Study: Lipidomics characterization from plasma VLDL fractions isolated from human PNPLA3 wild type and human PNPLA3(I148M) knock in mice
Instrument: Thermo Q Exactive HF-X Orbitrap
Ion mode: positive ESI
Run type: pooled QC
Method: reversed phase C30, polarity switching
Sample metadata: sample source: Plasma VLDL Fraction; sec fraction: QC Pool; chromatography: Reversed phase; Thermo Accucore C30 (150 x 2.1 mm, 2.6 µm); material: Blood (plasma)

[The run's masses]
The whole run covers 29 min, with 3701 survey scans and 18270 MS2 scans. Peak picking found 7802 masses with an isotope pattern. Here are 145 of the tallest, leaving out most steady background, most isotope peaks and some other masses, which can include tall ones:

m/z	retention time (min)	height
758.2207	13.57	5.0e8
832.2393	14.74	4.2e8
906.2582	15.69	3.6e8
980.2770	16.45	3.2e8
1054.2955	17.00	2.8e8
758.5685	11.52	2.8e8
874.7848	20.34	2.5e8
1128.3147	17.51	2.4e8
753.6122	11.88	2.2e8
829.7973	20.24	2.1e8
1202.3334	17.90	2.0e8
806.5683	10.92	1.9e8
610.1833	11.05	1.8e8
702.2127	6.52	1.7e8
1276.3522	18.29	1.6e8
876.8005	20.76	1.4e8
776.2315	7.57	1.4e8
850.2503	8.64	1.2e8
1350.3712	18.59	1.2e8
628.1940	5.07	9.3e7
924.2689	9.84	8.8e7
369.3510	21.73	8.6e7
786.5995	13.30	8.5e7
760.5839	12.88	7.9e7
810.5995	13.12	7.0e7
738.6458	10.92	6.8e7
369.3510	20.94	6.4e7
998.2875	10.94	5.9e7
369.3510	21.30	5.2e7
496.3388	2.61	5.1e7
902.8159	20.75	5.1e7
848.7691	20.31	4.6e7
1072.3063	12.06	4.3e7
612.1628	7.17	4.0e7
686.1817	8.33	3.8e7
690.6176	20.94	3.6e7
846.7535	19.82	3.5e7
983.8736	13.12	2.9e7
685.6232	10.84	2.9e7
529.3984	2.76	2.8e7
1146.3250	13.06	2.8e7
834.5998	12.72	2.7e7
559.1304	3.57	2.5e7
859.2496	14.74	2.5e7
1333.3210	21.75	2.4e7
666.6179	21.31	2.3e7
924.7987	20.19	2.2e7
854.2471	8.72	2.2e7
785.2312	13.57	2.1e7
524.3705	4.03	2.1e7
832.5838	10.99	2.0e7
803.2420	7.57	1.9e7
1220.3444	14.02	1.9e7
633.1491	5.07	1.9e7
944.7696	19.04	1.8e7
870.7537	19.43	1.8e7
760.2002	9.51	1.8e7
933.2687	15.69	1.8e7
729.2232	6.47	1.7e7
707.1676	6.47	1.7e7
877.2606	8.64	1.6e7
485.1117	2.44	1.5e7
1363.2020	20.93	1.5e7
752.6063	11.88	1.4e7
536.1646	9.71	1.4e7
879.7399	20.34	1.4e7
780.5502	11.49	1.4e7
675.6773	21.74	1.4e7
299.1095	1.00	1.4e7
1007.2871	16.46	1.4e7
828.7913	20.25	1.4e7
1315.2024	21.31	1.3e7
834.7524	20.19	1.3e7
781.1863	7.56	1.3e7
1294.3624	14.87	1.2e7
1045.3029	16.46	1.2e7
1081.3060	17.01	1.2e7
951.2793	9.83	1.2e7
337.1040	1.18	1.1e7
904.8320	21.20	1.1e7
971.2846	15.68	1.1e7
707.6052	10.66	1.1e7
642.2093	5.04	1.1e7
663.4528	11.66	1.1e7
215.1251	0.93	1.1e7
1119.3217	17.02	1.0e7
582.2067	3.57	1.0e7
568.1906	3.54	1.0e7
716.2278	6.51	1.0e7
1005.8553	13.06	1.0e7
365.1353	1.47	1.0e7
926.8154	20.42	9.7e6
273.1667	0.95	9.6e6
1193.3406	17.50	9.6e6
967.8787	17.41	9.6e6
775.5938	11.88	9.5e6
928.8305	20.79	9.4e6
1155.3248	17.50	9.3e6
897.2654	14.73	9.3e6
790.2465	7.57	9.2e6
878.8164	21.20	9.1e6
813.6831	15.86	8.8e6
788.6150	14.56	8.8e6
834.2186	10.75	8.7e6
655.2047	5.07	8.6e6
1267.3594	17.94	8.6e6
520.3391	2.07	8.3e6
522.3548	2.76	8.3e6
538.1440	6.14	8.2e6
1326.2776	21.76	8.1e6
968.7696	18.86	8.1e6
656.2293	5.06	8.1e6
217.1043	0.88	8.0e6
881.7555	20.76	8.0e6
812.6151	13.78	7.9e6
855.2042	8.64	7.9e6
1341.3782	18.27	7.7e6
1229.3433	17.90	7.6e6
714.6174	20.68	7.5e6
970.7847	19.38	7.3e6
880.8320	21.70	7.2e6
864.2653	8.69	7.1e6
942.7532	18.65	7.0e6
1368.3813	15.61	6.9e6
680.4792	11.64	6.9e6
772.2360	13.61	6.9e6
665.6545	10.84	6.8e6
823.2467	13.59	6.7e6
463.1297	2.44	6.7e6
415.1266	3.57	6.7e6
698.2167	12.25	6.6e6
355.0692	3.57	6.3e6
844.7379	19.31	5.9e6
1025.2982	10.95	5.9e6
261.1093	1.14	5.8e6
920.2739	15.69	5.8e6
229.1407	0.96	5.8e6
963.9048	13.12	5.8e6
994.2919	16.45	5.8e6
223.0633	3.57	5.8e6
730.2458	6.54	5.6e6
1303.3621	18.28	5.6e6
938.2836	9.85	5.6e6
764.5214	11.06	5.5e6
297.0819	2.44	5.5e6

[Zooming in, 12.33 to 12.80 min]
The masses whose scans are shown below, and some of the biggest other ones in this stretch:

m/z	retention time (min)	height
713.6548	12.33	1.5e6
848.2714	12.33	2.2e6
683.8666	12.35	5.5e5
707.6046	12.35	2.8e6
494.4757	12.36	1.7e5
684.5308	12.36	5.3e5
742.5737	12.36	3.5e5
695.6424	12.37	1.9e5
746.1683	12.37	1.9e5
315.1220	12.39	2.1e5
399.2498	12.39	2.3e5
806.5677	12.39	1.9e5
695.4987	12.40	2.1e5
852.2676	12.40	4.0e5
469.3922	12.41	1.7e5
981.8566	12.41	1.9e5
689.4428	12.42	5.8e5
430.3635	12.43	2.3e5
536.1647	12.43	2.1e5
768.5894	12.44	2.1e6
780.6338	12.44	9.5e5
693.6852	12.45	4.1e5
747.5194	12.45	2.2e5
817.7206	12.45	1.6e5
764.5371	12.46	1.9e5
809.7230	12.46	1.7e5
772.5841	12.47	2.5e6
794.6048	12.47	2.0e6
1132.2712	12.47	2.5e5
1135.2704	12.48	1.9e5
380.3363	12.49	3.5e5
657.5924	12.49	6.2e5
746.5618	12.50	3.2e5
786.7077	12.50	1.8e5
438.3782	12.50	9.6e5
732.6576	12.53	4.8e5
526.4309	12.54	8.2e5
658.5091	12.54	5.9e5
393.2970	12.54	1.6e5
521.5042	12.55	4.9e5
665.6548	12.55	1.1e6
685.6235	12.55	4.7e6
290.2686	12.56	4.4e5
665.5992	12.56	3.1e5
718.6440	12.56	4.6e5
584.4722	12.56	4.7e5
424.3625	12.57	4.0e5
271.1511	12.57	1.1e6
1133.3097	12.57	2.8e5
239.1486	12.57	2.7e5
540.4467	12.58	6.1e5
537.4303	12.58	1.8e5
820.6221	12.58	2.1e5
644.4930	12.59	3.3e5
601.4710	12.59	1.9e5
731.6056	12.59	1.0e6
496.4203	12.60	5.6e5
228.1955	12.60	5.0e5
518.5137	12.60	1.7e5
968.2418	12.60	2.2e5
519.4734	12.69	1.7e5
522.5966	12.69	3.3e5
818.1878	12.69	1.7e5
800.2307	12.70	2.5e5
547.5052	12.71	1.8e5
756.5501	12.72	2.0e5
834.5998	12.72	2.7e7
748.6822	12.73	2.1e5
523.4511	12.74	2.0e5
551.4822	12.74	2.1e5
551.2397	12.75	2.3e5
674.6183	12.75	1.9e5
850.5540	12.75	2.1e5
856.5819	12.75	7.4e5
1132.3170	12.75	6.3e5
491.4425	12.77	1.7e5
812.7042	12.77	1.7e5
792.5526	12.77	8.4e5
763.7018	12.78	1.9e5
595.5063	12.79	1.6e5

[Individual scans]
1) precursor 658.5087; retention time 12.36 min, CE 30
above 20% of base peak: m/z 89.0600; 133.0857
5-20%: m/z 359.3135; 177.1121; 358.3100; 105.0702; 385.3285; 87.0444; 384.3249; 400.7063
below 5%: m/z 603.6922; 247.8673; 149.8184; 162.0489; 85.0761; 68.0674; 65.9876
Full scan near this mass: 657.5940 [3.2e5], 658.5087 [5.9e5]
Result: C33H72NO11+; most likely C33H68O11 as [M+NH4]+. No structure assigned. Confidence 0.75.
Annotated peaks: 358.3100 C24H40NO+; 177.1121 C8H17O4+; 133.0857 C6H13O3+; 105.0702 C8H9+; 89.0600 C4H9O2+; 87.0444 C4H7O2+
Chance of each structure for C33H68O11 [M+NH4]+: 11% C13-Alcohol-10-ethoxylate, CCCCCCCCCCCCCOCCOCCOCCOCCOCCOCCOCCOCCOCCOCCO; 11% CCCCCCCCCCCC(C)OCCOCCOCCOCCOCCOCCOCCOCCOCCOCCO; 5% CC(C)CCCCCCCCCCOCCOCCOCCOCCOCCOCCOCCOCCOCCOCCO; 73% something else

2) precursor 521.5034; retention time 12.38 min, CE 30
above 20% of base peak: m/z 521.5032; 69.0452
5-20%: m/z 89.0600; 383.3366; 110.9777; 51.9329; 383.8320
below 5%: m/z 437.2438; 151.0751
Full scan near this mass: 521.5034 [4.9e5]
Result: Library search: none. Candidate ion formulas, none certain: C33H65N2O2+ 0.69. Under C33H65N2O2+: peaks explained: 151.0751 C9H11O2+, 69.0452 C3H5N2+.

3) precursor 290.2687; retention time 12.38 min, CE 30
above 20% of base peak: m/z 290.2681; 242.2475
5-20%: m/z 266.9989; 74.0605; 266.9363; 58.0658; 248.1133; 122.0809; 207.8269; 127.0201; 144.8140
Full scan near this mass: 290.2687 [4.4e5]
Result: Ion formula C16H36NO3+; adduct and structure open.

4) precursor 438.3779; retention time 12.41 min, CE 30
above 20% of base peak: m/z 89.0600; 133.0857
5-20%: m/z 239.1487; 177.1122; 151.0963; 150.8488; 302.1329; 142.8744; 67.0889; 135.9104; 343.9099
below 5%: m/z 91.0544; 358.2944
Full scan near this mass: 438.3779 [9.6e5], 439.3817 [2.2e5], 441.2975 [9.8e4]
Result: C23H52NO6+; most likely C23H48O6 as [M+NH4]+. No structure assigned. Confidence 0.87. Class: Organooxygen compounds.
Annotated peaks: 239.1487 C10H23O6+; 151.0963 C6H15O4+; 91.0544 C7H7+
Chance of each structure for C23H48O6 [M+NH4]+: 13% 2-[2-[2-[2-(2-tridecoxyethoxy)ethoxy]ethoxy]ethoxy]ethanol, CCCCCCCCCCCCCOCCOCCOCCOCCOCCO; 8% CCCCCCCCCCCC(C)OCCOCCOCCOCCOCCO (in silico); 3% CCCCCCCC(CCCCC)OCCOCCOCCOCCOCCO; 76% something else

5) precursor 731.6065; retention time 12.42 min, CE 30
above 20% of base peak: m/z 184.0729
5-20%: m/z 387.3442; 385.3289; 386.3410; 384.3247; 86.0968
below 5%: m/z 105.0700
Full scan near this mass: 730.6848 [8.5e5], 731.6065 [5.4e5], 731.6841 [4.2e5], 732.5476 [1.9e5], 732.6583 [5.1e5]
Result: [M+H]+ of SM 36:1;O2, C41H83N2O6P (rule-based lipid annotation).
Annotated peaks: 386.3410 C26H44NO+; 184.0729 C5H15NO4P+; 86.0968 C5H12N+

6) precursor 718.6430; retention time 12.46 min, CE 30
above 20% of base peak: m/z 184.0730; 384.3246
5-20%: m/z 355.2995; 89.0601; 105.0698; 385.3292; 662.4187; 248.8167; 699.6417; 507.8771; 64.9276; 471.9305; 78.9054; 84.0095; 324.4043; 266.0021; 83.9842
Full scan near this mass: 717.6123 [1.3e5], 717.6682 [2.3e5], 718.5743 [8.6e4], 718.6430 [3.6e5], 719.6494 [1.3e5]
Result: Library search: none. No confident formula. Small ions: 105.0698 C8H9+, 89.0601 C4H9O2+.

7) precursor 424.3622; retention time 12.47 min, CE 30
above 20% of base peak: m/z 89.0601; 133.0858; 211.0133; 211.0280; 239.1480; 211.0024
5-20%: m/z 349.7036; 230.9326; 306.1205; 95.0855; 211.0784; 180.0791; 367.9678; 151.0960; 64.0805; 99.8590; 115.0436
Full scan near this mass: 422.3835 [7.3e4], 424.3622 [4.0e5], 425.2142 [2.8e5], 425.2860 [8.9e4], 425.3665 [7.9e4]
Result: Tentative composition C22H50NO6+. A better scan would help confirm this.

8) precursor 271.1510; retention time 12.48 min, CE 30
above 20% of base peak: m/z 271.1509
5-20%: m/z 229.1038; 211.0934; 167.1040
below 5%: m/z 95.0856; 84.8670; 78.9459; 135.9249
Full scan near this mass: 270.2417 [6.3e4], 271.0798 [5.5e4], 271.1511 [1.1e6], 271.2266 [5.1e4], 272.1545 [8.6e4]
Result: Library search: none. No confident formula. Neutral losses: C3H6 to 229.1038. Small ions: 95.0856 C7H11+.

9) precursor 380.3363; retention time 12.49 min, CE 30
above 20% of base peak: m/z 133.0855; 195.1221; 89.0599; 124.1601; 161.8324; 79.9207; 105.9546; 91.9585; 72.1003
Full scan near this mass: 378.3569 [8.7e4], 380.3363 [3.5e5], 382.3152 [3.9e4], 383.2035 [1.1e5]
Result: [M+NH4]+ of C20H42O5; probably 3,6,9,12-Tetraoxatetracosan-1-ol, CCCCCCCCCCCCOCCOCCOCCOCCO or a near isomer. Confidence 0.71.
Annotated peaks: 195.1221 C8H19O5+

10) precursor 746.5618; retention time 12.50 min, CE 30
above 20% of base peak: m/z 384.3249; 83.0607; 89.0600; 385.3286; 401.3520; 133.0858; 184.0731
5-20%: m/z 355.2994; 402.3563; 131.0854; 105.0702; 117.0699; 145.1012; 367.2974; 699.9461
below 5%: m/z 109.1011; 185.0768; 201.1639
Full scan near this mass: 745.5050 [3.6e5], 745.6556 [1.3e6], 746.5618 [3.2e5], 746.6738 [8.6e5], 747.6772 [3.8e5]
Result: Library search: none. No confident formula. Small ions: 145.1012 C11H13+, 133.0858 C6H13O3+, 131.0854 C10H11+, 117.0699 C9H9+, 105.0702 C8H9+, 89.0600 C4H9O2+, 83.0607 C4H7N2+. The spectrum may be mixed.

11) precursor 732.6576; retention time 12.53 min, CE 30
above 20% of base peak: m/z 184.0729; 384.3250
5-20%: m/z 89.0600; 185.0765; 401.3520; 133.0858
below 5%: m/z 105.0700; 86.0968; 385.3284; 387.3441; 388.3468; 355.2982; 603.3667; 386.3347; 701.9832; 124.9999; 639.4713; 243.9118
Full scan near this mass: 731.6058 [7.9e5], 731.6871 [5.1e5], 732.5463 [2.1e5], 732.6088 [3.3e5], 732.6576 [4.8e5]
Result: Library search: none. No confident formula. Small ions: 133.0858 C6H13O3+, 89.0600 C4H9O2+. The spectrum may be mixed.

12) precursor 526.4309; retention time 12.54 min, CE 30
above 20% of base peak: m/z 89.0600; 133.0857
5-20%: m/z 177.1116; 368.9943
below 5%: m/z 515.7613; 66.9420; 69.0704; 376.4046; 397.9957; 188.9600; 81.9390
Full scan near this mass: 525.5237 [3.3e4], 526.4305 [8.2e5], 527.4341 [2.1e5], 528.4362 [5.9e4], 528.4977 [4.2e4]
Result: C27H60NO8+; most likely C27H56O8 as [M+NH4]+. No structure assigned. Confidence 0.94. Class: Organooxygen compounds.
Annotated peaks: 69.0704 C5H9+
Chance of each structure for C27H56O8 [M+NH4]+: 19% CCCCCCCCCCCCCOCCOCCOCCOCCOCCOCCOCCO; 10% CCCCCCCCCCCC(C)OCCOCCOCCOCCOCCOCCOCCO (in silico); 71% something else

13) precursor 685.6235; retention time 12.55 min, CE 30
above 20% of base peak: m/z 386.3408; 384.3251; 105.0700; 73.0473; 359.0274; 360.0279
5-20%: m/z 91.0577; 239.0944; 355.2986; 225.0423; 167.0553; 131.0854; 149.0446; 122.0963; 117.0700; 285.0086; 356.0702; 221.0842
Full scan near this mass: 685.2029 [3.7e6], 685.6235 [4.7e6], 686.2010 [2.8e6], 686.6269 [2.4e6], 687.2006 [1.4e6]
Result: Reads as siloxane background ion. A better scan would help confirm this. Confidence 0.93.

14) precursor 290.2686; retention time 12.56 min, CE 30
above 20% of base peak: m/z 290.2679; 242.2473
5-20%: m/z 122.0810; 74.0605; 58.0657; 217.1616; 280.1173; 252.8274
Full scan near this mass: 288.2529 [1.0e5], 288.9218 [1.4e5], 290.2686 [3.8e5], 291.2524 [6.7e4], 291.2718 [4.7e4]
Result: Ion formula C16H36NO3+; adduct and structure open. Confidence 0.99. Class: Organonitrogen compounds.
Annotated peaks: 290.2679 precursor; 242.2473 C15H32NO+ (CH4O2 lost); 122.0810 C4H12NO3+; 74.0605 C3H8NO+; 58.0657 C3H8N+
Chance of each structure for C16H35NO3 [M+H]+: 32% N,N-bis(2-hydroxyethyl)dodecan-1-amine oxide, CCCCCCCCCCCC[N+]([O-])(CCO)CCO; 68% something else

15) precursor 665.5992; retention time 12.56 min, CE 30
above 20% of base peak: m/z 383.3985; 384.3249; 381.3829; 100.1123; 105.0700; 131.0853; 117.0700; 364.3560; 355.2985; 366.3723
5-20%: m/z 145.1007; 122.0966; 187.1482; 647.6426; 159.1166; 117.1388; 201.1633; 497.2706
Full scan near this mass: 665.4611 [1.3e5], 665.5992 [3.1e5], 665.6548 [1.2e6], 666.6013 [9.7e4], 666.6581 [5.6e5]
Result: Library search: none. No confident formula. Small ions: 159.1166 C12H15+, 131.0853 C10H11+, 122.0966 C8H12N+, 117.1388 C6H17N2+, 117.0700 C9H9+, 105.0700 C8H9+, 100.1123 C6H14N+. The spectrum may be mixed.

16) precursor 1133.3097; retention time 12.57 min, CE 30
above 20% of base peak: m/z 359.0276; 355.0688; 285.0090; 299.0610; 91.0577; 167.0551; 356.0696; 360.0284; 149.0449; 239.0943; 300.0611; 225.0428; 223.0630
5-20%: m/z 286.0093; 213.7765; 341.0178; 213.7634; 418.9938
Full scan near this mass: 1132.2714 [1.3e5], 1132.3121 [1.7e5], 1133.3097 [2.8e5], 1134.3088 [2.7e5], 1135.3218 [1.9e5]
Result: Reads as siloxane background ion. Confidence 0.95.

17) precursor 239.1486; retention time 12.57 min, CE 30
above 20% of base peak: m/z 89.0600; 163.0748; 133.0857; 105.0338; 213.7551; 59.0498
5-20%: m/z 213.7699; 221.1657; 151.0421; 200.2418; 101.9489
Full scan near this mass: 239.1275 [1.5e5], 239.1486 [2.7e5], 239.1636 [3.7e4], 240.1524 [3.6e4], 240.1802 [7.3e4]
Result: C10H23O6+; most likely C10H22O6 as [M+H]+. No structure assigned. Confidence 0.97. Class: Organooxygen compounds.
Annotated peaks: 133.0857 C6H13O3+; 105.0338 C7H5O+; 89.0600 C4H9O2+; 59.0498 C3H7O+

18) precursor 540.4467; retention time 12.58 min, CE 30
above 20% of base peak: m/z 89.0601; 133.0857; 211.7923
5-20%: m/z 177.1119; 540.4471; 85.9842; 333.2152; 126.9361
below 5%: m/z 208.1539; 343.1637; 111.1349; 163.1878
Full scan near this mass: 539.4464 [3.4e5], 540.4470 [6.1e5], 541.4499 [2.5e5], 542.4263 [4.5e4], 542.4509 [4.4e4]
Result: [M+NH4]+ of C28H58O8; a weak lead is CCCCCCCCCCCCCCOCCOCCOCCOCCOCCOCCOCCO or something close to it. Confidence 0.51. Class: Organooxygen compounds.
Annotated peaks: 540.4471 precursor; 208.1539 C9H22NO4+
Chance of each structure for C28H58O8 [M+NH4]+: 34% CCCCCCCCCCCCCCOCCOCCOCCOCCOCCOCCOCCO; 66% something else

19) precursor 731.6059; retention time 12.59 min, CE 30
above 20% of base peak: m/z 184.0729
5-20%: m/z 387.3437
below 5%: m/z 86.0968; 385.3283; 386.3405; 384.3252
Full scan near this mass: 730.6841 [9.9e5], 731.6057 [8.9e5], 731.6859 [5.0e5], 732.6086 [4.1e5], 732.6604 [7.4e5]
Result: Lipid: SM 36:1;O2 (C41H83N2O6P, [M+H]+).
Annotated peaks: 184.0729 C5H15NO4P+; 86.0968 C5H12N+

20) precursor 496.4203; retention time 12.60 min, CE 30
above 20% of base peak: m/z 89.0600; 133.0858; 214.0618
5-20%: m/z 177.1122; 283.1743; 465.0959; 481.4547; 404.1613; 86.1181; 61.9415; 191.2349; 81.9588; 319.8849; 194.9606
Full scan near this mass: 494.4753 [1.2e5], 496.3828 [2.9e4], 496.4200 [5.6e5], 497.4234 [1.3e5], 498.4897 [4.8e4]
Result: [M+NH4]+ of C26H54O7; a weak lead is 3,6,9,12,15,18-Hexaoxadotriacontan-1-ol, CCCCCCCCCCCCCCOCCOCCOCCOCCOCCOCCO or something close to it. Confidence 0.51.
Chance of each structure for C26H54O7 [M+NH4]+: 27% 3,6,9,12,15,18-Hexaoxadotriacontan-1-ol, CCCCCCCCCCCCCCOCCOCCOCCOCCOCCOCCO; 73% something else

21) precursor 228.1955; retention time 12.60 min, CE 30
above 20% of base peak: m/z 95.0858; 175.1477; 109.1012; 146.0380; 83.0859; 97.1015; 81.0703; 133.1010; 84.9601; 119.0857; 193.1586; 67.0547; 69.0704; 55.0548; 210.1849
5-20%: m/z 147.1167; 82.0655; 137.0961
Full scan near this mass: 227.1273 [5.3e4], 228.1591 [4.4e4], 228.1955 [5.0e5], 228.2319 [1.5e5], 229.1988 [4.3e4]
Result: Ion formula C13H26NO2+; adduct and structure open. Confidence 1.00.
Annotated peaks: 210.1849 C13H24NO+ (H2O lost); 193.1586 C13H21O+ (H2O + NH3 lost); 175.1477 C13H19+ (2 H2O + NH3 lost); 147.1167 C11H15+; 133.1010 C10H13+; 119.0857 C9H11+; 109.1012 C8H13+; 97.1015 C7H13+; 95.0858 C7H11+; 83.0859 C6H11+; 81.0703 C6H9+; 69.0704 C5H9+; 67.0547 C5H7+; 55.0548 C4H7+

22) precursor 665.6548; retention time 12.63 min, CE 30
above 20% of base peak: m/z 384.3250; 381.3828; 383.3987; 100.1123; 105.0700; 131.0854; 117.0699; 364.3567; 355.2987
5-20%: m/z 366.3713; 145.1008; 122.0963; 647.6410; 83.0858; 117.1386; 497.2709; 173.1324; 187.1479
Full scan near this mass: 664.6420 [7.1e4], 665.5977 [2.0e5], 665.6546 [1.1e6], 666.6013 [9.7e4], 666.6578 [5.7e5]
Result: C42H85N2O3+; most likely C42H84N2O3 as [M+H]+. No structure assigned.

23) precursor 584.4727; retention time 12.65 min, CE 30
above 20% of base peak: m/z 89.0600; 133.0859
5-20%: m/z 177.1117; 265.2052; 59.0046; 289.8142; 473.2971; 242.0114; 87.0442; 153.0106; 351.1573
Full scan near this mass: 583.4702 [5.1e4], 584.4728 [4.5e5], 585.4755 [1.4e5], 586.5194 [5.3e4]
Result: [M+NH4]+ of C30H62O9; a weak lead is CCCCCCCCCCCCCCOCCOCCOCCOCCOCCOCCOCCOCCO or something close to it. Confidence 0.52. Class: Organooxygen compounds.
Annotated peaks: 177.1117 C8H17O4+; 133.0859 C6H13O3+; 89.0600 C4H9O2+; 87.0442 C4H7O2+
Chance of each structure for C30H62O9 [M+NH4]+: 45% CCCCCCCCCCCCCCOCCOCCOCCOCCOCCOCCOCCOCCO; 55% something else

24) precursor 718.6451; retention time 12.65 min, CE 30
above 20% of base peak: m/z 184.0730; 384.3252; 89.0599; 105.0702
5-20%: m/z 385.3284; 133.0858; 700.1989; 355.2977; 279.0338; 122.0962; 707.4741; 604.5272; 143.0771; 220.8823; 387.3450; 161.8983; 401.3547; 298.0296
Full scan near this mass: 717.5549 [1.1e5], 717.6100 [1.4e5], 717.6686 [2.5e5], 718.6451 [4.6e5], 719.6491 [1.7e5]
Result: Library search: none. No confident formula. Small ions: 133.0858 C6H13O3+, 122.0962 C8H12N+, 105.0702 C8H9+, 89.0599 C4H9O2+.

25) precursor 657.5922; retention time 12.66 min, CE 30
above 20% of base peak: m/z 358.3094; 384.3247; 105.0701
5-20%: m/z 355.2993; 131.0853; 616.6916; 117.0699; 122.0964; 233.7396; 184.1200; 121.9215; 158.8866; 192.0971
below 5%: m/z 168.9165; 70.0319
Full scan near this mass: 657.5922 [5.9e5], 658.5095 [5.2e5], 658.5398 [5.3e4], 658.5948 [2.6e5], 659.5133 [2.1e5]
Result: Tentative composition C42H77N2O3+.

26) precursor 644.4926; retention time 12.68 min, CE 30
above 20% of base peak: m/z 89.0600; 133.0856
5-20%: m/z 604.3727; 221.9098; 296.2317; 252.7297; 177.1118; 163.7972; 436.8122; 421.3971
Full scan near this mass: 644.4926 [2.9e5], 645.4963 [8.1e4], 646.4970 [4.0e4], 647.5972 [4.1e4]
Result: [M+NH4]+ of C32H66O11; a weak lead is CCCCCCCCCCCCOCCOCCOCCOCCOCCOCCOCCOCCOCCOCCO or something close to it. Confidence 0.51.
Annotated peaks: 177.1118 C8H17O4+; 133.0856 C6H13O3+; 89.0600 C4H9O2+
Chance of each structure for C32H66O11 [M+NH4]+: 36% CCCCCCCCCCCCOCCOCCOCCOCCOCCOCCOCCOCCOCCOCCO; 64% something else

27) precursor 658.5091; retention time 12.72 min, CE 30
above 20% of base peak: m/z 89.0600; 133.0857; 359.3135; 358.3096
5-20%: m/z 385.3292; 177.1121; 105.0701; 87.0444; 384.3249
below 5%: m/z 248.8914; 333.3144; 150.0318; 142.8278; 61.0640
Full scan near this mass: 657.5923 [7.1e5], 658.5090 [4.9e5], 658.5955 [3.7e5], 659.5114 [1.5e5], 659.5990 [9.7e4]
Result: C33H72NO11+; most likely C33H68O11 as [M+NH4]+. No structure assigned. Confidence 0.74. Class: Organooxygen compounds.
Annotated peaks: 177.1121 C8H17O4+; 133.0857 C6H13O3+; 105.0701 C8H9+; 89.0600 C4H9O2+; 87.0444 C4H7O2+
Chance of each structure for C33H68O11 [M+NH4]+: 11% C13-Alcohol-10-ethoxylate, CCCCCCCCCCCCCOCCOCCOCCOCCOCCOCCOCCOCCOCCOCCO; 11% CCCCCCCCCCCC(C)OCCOCCOCCOCCOCCOCCOCCOCCOCCOCCO; 5% CC(C)CCCCCCCCCCOCCOCCOCCOCCOCCOCCOCCOCCOCCOCCO; 73% something else

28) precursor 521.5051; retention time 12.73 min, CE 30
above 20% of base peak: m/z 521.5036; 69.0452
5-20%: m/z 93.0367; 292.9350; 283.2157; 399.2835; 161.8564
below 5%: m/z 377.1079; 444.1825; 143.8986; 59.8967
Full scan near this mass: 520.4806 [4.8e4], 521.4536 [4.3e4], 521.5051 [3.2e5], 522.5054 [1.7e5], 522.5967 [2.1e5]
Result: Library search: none. Candidate ion formulas, none certain: C33H65N2O2+ 0.12. Small ions: 69.0452 C3H5N2+.

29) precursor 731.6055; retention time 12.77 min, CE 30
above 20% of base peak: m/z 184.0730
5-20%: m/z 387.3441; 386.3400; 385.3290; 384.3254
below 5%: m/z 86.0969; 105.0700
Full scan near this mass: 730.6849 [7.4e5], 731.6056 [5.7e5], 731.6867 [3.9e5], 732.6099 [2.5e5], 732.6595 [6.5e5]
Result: Level 3: SM 36:1;O2 | C41H83N2O6P | [M+H]+.
Annotated peaks: 384.3254 C26H42NO+; 184.0730 C5H15NO4P+; 86.0969 C5H12N+

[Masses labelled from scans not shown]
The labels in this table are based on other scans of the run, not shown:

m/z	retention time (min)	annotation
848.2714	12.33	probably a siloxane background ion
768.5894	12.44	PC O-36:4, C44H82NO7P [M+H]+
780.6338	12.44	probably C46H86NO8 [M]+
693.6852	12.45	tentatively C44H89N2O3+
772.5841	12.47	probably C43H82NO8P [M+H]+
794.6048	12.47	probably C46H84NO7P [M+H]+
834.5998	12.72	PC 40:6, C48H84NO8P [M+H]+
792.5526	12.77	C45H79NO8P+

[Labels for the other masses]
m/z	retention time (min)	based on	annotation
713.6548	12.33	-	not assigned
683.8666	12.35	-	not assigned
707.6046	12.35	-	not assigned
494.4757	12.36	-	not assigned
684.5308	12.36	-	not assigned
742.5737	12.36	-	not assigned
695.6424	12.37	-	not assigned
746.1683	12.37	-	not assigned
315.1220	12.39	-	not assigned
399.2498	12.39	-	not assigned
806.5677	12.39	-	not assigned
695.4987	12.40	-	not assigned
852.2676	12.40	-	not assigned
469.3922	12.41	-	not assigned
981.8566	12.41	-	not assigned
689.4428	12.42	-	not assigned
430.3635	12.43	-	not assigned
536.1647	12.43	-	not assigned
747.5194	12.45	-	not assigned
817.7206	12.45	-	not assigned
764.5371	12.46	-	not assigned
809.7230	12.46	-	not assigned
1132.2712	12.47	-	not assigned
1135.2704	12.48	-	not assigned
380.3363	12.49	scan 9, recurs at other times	likely 3,6,9,12-Tetraoxatetracosan-1-ol or an isomer, C20H42O5 [M+NH4]+, usually a lab contaminant (perhaps background, or a peak's tail)
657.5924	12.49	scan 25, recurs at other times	tentatively C42H77N2O3+ (perhaps background, or a peak's tail)
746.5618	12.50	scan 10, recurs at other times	not assigned (perhaps background, or a peak's tail)
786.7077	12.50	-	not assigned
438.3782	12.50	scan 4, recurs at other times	probably C23H48O6 [M+NH4]+ (perhaps background, or a peak's tail)
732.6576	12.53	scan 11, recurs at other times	not assigned (perhaps background, or a peak's tail)
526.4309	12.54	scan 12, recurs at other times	probably C27H56O8 [M+NH4]+ (perhaps background, or a peak's tail)
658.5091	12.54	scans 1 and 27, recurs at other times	probably C33H68O11 [M+NH4]+ (perhaps background, or a peak's tail)
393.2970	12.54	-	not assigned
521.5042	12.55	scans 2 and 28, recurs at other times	not assigned (perhaps background, or a peak's tail)
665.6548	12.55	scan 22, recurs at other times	probably C42H84N2O3 [M+H]+ (perhaps background, or a peak's tail)
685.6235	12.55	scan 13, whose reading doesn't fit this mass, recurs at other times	not assigned (perhaps background, or a peak's tail)
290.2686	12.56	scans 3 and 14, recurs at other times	probably C16H36NO3+ (perhaps background, or a peak's tail)
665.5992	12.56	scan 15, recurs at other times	not assigned (perhaps background, or a peak's tail)
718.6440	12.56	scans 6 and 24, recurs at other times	not assigned (perhaps background, or a peak's tail)
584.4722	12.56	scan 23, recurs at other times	tentatively CCCCCCCCCCCCCCOCCOCCOCCOCCOCCOCCOCCOCCO or an isomer, C30H62O9 [M+NH4]+, usually a lab contaminant (perhaps background, or a peak's tail)
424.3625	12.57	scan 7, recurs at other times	tentatively C22H50NO6+ (perhaps background, or a peak's tail)
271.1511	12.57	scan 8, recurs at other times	not assigned (perhaps background, or a peak's tail)
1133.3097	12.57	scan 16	probably a siloxane background ion
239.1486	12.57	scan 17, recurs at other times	probably C10H22O6 [M+H]+ (perhaps background, or a peak's tail)
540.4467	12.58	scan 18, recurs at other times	tentatively CCCCCCCCCCCCCCOCCOCCOCCOCCOCCOCCOCCO or an isomer, C28H58O8 [M+NH4]+, usually a lab contaminant (perhaps background, or a peak's tail)
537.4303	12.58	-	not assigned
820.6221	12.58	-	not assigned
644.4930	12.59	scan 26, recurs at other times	tentatively CCCCCCCCCCCCOCCOCCOCCOCCOCCOCCOCCOCCOCCOCCO or an isomer, C32H66O11 [M+NH4]+, usually a lab contaminant (perhaps background, or a peak's tail)
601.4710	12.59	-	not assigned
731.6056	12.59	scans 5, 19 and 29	SM 36:1;O2, C41H83N2O6P [M+H]+
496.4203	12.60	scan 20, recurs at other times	tentatively 3,6,9,12,15,18-Hexaoxadotriacontan-1-ol or an isomer, C26H54O7 [M+NH4]+, usually a lab contaminant (perhaps background, or a peak's tail)
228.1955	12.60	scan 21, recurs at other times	C13H26NO2+ (perhaps background, or a peak's tail)
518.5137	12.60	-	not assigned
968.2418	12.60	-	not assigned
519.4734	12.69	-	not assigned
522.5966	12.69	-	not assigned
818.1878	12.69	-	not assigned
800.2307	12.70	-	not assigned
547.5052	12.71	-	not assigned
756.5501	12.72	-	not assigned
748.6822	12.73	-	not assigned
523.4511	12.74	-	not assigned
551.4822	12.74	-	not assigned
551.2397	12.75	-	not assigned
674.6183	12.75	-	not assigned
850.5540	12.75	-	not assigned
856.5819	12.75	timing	probably [M+Na]+ of the molecule that gives 834.5998 (PC 40:6)
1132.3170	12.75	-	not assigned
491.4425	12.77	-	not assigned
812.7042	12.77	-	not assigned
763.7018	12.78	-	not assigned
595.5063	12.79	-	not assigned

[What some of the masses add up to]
- At 12.72 min, 2 masses probably come from one molecule, PC 40:6 (C48H84NO8P): 834.5998 [M+H]+ and 856.5819 [M+Na]+.